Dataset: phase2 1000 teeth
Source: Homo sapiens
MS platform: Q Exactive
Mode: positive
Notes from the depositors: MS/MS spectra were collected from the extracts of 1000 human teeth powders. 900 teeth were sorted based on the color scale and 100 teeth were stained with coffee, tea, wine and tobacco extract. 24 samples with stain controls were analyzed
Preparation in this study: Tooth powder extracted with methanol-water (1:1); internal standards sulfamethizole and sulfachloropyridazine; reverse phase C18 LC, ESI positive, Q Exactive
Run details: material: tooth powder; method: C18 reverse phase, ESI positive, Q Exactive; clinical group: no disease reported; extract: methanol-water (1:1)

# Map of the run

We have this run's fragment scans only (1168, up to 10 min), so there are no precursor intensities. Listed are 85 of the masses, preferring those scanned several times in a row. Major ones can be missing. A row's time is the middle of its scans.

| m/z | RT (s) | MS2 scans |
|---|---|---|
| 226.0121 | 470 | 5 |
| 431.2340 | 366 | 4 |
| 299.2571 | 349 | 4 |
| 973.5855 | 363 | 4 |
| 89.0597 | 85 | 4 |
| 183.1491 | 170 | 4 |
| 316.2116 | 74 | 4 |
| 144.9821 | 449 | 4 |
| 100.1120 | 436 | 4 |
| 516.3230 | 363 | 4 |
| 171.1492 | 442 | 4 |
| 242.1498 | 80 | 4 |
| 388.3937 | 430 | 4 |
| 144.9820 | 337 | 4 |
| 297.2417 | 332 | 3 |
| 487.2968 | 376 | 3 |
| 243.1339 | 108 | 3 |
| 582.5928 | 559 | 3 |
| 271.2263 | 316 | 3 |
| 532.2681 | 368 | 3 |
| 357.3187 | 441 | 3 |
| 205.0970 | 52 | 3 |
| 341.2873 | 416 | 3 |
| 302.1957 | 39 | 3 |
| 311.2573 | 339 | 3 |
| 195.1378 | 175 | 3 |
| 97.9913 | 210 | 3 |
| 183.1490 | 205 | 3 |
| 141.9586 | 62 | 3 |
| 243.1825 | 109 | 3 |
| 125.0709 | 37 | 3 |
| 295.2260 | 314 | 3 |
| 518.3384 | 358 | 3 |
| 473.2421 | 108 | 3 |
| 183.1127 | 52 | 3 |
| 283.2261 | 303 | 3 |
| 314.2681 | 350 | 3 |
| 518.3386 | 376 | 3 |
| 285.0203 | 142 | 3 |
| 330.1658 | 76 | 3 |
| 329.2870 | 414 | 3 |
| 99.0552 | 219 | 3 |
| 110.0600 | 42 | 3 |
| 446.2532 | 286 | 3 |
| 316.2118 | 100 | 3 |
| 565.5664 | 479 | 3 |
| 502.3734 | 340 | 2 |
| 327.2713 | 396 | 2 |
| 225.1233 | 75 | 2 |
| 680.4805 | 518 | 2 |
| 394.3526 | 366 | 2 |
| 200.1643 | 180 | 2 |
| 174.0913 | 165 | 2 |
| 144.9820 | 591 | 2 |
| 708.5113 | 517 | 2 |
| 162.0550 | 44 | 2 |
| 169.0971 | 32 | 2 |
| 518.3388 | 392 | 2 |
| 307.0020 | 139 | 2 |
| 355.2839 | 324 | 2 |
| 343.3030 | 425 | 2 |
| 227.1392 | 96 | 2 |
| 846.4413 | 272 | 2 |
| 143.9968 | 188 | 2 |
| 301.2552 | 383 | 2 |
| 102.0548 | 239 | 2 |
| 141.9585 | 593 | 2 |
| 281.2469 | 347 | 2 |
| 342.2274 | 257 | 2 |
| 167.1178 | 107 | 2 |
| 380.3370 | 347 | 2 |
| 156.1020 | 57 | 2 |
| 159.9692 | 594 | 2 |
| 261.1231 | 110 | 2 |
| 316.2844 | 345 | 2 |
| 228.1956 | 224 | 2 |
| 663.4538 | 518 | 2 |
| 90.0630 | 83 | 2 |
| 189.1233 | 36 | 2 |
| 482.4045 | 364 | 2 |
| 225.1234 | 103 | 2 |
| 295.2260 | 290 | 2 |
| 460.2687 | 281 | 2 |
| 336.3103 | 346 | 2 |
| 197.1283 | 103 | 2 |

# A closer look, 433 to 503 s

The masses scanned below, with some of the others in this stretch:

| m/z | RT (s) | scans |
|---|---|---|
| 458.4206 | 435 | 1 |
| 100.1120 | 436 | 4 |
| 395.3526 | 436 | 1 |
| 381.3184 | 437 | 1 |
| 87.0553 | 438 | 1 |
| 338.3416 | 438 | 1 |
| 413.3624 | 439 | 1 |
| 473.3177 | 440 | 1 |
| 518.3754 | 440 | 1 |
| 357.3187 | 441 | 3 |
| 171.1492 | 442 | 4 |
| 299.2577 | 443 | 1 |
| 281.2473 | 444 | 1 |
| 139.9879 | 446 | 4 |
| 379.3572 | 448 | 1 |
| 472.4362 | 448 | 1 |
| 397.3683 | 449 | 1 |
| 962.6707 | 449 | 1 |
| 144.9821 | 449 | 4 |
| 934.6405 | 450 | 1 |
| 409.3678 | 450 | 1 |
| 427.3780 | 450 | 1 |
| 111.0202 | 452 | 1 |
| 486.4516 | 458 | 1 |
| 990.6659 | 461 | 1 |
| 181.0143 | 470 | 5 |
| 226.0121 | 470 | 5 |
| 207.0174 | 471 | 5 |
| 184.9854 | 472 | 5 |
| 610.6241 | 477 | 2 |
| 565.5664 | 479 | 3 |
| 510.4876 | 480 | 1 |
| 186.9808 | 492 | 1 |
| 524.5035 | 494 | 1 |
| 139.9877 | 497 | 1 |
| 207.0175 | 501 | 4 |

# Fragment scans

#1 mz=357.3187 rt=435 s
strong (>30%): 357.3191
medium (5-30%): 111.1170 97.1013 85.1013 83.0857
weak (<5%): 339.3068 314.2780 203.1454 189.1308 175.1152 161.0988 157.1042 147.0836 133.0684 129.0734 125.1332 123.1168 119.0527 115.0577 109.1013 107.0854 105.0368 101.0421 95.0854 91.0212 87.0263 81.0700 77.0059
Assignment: Ion formula probably C22H45OS+.
Annotated peaks:
- 77.0059: C2H5OS+
- 81.0700: C6H9+
- 83.0857: C6H11+
- 85.1013: C6H13+
- 87.0263: C4H7S+
- 91.0212: C3H7OS+
- 95.0854: C7H11+
- 97.1013: C7H13+
- 101.0421: C5H9S+
- 105.0368: C4H9OS+
- 107.0854: C8H11+
- 109.1013: C8H13+
- 111.1170: C8H15+
- 115.0577: C6H11S+
- 119.0527: C5H11OS+
- 123.1168: C9H15+
- 125.1332: C9H17+
- 129.0734: C7H13S+
- 133.0684: C6H13OS+
- 147.0836: C7H15OS+
- 157.1042: C9H17S+
- 161.0988: C8H17OS+
- 175.1152: C9H19OS+
- 189.1308: C10H21OS+
- 203.1454: C11H23OS+
- 339.3068: C22H43S+
- 357.3191: C22H45OS+ precursor

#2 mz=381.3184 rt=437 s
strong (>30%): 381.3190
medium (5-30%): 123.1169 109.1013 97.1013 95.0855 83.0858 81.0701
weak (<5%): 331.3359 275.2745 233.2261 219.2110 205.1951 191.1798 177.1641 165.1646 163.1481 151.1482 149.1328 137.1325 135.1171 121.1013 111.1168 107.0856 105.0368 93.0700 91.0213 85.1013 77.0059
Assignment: By mass alone: 165.1646 C12H21+, 163.1481 C12H19+, 151.1482 C11H19+, 149.1328 C11H17+, 137.1325 C10H17+, 135.1171 C10H15+, 123.1169 C9H15+, 121.1013 C9H13+, 111.1168 C8H15+, 109.1013 C8H13+, 107.0856 C8H11+, 97.1013 C7H13+, 95.0855 C7H11+, 93.0700 C7H9+, 85.1013 C6H13+, 83.0858 C6H11+, 81.0701 C6H9+. Formula candidates: C24H45OS+, score 0.50.

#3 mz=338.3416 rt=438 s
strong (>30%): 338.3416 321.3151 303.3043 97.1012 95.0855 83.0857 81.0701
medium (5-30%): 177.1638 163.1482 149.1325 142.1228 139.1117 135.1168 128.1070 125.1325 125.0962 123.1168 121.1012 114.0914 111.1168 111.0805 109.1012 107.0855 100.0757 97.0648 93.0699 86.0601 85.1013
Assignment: Ion C22H44NO+, likely [M+H]+ of C22H43NO; structure open. Likely class: Fatty Acyls.
Annotated peaks:
- 81.0701: C6H9+
- 83.0857: C6H11+
- 85.1013: C6H13+
- 86.0601: C4H8NO+
- 93.0699: C7H9+
- 95.0855: C7H11+
- 97.0648: C6H9O+
- 97.1012: C7H13+
- 100.0757: C5H10NO+
- 107.0855: C8H11+
- 109.1012: C8H13+
- 111.0805: C7H11O+
- 111.1168: C8H15+
- 114.0914: C6H12NO+
- 121.1012: C9H13+
- 123.1168: C9H15+
- 125.0962: C8H13O+
- 125.1325: C9H17+
- 128.1070: C7H14NO+
- 135.1168: C10H15+
- 139.1117: C9H15O+
- 142.1228: C8H16NO+
- 149.1325: C11H17+
- 163.1482: C12H19+
- 177.1638: C13H21+
- 303.3043: C22H39+
- 321.3151: C22H41O+
- 338.3416: C22H44NO+ precursor

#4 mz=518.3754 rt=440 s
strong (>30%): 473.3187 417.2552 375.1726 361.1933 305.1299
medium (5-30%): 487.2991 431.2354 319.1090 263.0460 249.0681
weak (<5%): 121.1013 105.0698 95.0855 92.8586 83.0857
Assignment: Losses from the precursor: C2H7N to 473.3187. Formula candidates: C31H53NO3P+, score 0.09.

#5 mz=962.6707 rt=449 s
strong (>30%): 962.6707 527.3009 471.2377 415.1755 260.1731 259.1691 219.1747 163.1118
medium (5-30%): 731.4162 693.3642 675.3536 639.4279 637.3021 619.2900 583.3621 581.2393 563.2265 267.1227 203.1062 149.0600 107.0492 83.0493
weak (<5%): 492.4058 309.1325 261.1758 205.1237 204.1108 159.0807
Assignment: By mass alone: 163.1118 C11H15O+, 107.0492 C7H7O+, 83.0493 C5H7O+.

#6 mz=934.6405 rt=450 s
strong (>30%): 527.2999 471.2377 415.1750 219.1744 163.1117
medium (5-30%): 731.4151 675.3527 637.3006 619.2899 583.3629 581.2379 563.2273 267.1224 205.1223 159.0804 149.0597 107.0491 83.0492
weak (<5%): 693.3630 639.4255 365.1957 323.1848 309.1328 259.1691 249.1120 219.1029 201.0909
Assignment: Likely CC(C)(C)c1cc(CCC(=O)OCC(CO)(COC(=O)CCc2cc(C(C)(C)C)c(O)c(C(C)(C)C)c2)COC(=O)CCc2cc(C(C)(C)C)c(O)c(C(C)(C)C)c2)cc(C(C)(C)C)c1O (C56H84O10, [M+NH4]+).
Possible structures for C56H84O10 [M+NH4]+ (probability):
- 75% CC(C)(C)c1cc(CCC(=O)OCC(CO)(COC(=O)CCc2cc(C(C)(C)C)c(O)c(C(C)(C)C)c2)COC(=O)CCc2cc(C(C)(C)C)c(O)c(C(C)(C)C)c2)cc(C(C)(C)C)c1O
- 25% something else
Annotated peaks:
- 83.0492: C5H7O+
- 107.0491: C7H7O+ hydroxybenzyl
- 149.0597: C9H9O2+
- 159.0804: C11H11O+
- 163.1117: C11H15O+
- 205.1223: C13H17O2+
- 219.1744: C15H23O+ (piece *Cc1cc(C(C)(C)C)c(O)c(C(C)(C)C)c1)
- 267.1224: C14H19O5+
- 309.1328: C16H21O6+
- 365.1957: C20H29O6+
- 415.1750: C23H27O7+
- 471.2377: C27H35O7+
- 527.2999: C31H43O7+
- 581.2379: C32H37O10+
- 583.3629: C35H51O7+
- 637.3006: C36H45O10+
- 639.4255: C39H59O7+
- 693.3630: C40H53O10+

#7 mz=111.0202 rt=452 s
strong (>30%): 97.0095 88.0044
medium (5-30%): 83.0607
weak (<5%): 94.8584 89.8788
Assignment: Ion C2H8O3P+, likely [M+H]+ of C2H7O3P; structure open. Some main peaks are unassigned, so the spectrum may be mixed.

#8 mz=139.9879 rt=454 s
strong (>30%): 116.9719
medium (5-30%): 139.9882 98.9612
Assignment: Reads as inorganic or metal-containing ion.

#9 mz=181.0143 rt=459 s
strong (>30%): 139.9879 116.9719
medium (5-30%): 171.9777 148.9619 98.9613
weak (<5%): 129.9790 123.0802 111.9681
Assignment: Reads as inorganic or metal-containing ion.

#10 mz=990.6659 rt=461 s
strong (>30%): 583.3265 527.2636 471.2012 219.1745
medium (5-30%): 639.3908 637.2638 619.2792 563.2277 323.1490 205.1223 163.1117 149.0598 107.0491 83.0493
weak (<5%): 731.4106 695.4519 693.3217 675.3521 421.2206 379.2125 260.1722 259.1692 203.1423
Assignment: By mass alone: 163.1117 C11H15O+, 107.0491 C7H7O+, 83.0493 C5H7O+.

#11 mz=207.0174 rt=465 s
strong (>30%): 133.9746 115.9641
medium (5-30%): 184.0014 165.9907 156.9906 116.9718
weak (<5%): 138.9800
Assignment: Reads as inorganic or metal-containing ion. This scan alone may not settle the call.

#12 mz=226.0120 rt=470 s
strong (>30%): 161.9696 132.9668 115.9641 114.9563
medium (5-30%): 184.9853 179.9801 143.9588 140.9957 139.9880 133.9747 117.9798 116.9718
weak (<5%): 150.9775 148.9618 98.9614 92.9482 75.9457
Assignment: Reads as inorganic or metal-containing ion.

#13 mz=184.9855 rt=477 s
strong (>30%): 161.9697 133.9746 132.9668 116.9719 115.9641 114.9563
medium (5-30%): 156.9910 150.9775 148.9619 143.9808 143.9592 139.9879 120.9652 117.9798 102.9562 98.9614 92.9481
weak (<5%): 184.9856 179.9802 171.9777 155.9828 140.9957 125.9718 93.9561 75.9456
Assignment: Reads as inorganic or metal-containing ion.

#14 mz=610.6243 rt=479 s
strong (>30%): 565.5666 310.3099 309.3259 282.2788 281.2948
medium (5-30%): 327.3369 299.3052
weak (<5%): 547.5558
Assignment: Losses from the precursor: C2H7N to 565.5666. Formula candidates: C38H80N3O2+, score 0.82. The first would be C38H79N3O2 as [M+H]+. Assuming C38H80N3O2+: peaks explained: 565.5666 C36H73N2O2+, 327.3369 C20H43N2O+, 310.3099 C20H40NO+, 309.3259 C20H41N2+, 299.3052 C18H39N2O+, 282.2788 C18H36NO+, 281.2948 C18H37N2+.

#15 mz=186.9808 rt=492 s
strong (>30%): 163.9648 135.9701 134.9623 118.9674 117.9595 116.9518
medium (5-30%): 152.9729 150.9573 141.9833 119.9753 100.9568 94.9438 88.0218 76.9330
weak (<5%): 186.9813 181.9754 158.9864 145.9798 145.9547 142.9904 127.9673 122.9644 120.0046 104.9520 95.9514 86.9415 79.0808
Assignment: Reads as inorganic or metal-containing ion.

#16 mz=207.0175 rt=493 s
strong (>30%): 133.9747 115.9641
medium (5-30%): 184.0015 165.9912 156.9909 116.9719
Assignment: Reads as inorganic or metal-containing ion. This scan alone may not settle the call.

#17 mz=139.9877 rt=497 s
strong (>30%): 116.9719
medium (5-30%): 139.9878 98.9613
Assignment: Reads as inorganic or metal-containing ion.

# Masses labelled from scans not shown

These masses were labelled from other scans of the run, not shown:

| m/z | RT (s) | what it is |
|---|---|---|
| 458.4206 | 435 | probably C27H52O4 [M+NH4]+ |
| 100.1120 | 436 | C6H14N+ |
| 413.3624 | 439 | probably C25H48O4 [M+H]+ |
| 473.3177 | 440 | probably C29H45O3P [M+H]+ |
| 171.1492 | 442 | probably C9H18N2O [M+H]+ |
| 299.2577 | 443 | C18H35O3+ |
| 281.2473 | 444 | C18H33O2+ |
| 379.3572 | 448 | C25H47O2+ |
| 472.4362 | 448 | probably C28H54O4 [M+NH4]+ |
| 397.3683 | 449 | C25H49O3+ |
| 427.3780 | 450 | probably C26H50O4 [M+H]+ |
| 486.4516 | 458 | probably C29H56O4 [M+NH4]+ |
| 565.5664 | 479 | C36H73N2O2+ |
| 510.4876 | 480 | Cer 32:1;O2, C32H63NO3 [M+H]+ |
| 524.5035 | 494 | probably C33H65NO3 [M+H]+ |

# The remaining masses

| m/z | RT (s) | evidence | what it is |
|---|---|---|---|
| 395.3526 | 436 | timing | probably [M+H-H2O]+ of the molecule that gives 413.3624 (C25H48O4) |
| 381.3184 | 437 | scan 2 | unknown |
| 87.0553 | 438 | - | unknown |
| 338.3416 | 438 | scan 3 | probably C22H43NO [M+H]+ |
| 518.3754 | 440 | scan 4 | unknown |
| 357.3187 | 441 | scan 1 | tentatively C22H45OS+ |
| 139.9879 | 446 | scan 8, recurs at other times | probably an inorganic or metal-containing ion (perhaps background, or a peak's tail) |
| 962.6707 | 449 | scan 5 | unknown |
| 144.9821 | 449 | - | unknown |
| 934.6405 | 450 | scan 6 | likely CC(C)(C)c1cc(CCC(=O)OCC(CO)(COC(=O)CCc2cc(C(C)(C)C)c(O)c(C(C)(C)C)c2)COC(=O)CCc2cc(C(C)(C)C)c(O)c(C(C)(C)C)c2)cc(C(C)(C)C)c1O, C56H84O10 [M+NH4]+, usually a lab contaminant |
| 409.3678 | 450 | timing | probably [M+H-H2O]+ of the molecule that gives 427.3780 (C26H50O4) |
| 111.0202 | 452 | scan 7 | probably C2H7O3P [M+H]+ (the spectrum may be mixed) |
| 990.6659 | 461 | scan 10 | unknown |
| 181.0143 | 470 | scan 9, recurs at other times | probably an inorganic or metal-containing ion (perhaps background, or a peak's tail) |
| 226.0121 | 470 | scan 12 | probably an inorganic or metal-containing ion |
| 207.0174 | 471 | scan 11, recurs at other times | probably an inorganic or metal-containing ion (perhaps background, or a peak's tail) |
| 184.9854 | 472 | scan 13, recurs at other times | probably an inorganic or metal-containing ion (perhaps background, or a peak's tail) |
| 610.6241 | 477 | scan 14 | unknown |
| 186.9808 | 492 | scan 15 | probably an inorganic or metal-containing ion |
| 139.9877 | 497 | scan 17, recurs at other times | probably an inorganic or metal-containing ion (perhaps background, or a peak's tail) |
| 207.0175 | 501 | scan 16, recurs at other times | probably an inorganic or metal-containing ion (perhaps background, or a peak's tail) |

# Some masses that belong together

- At 439 s, 2 masses probably come from one molecule, C25H48O4: 413.3624 [M+H]+ and 395.3526 [M+H-H2O]+.
- At 450 s, 2 masses probably come from one molecule, C26H50O4: 427.3780 [M+H]+ and 409.3678 [M+H-H2O]+.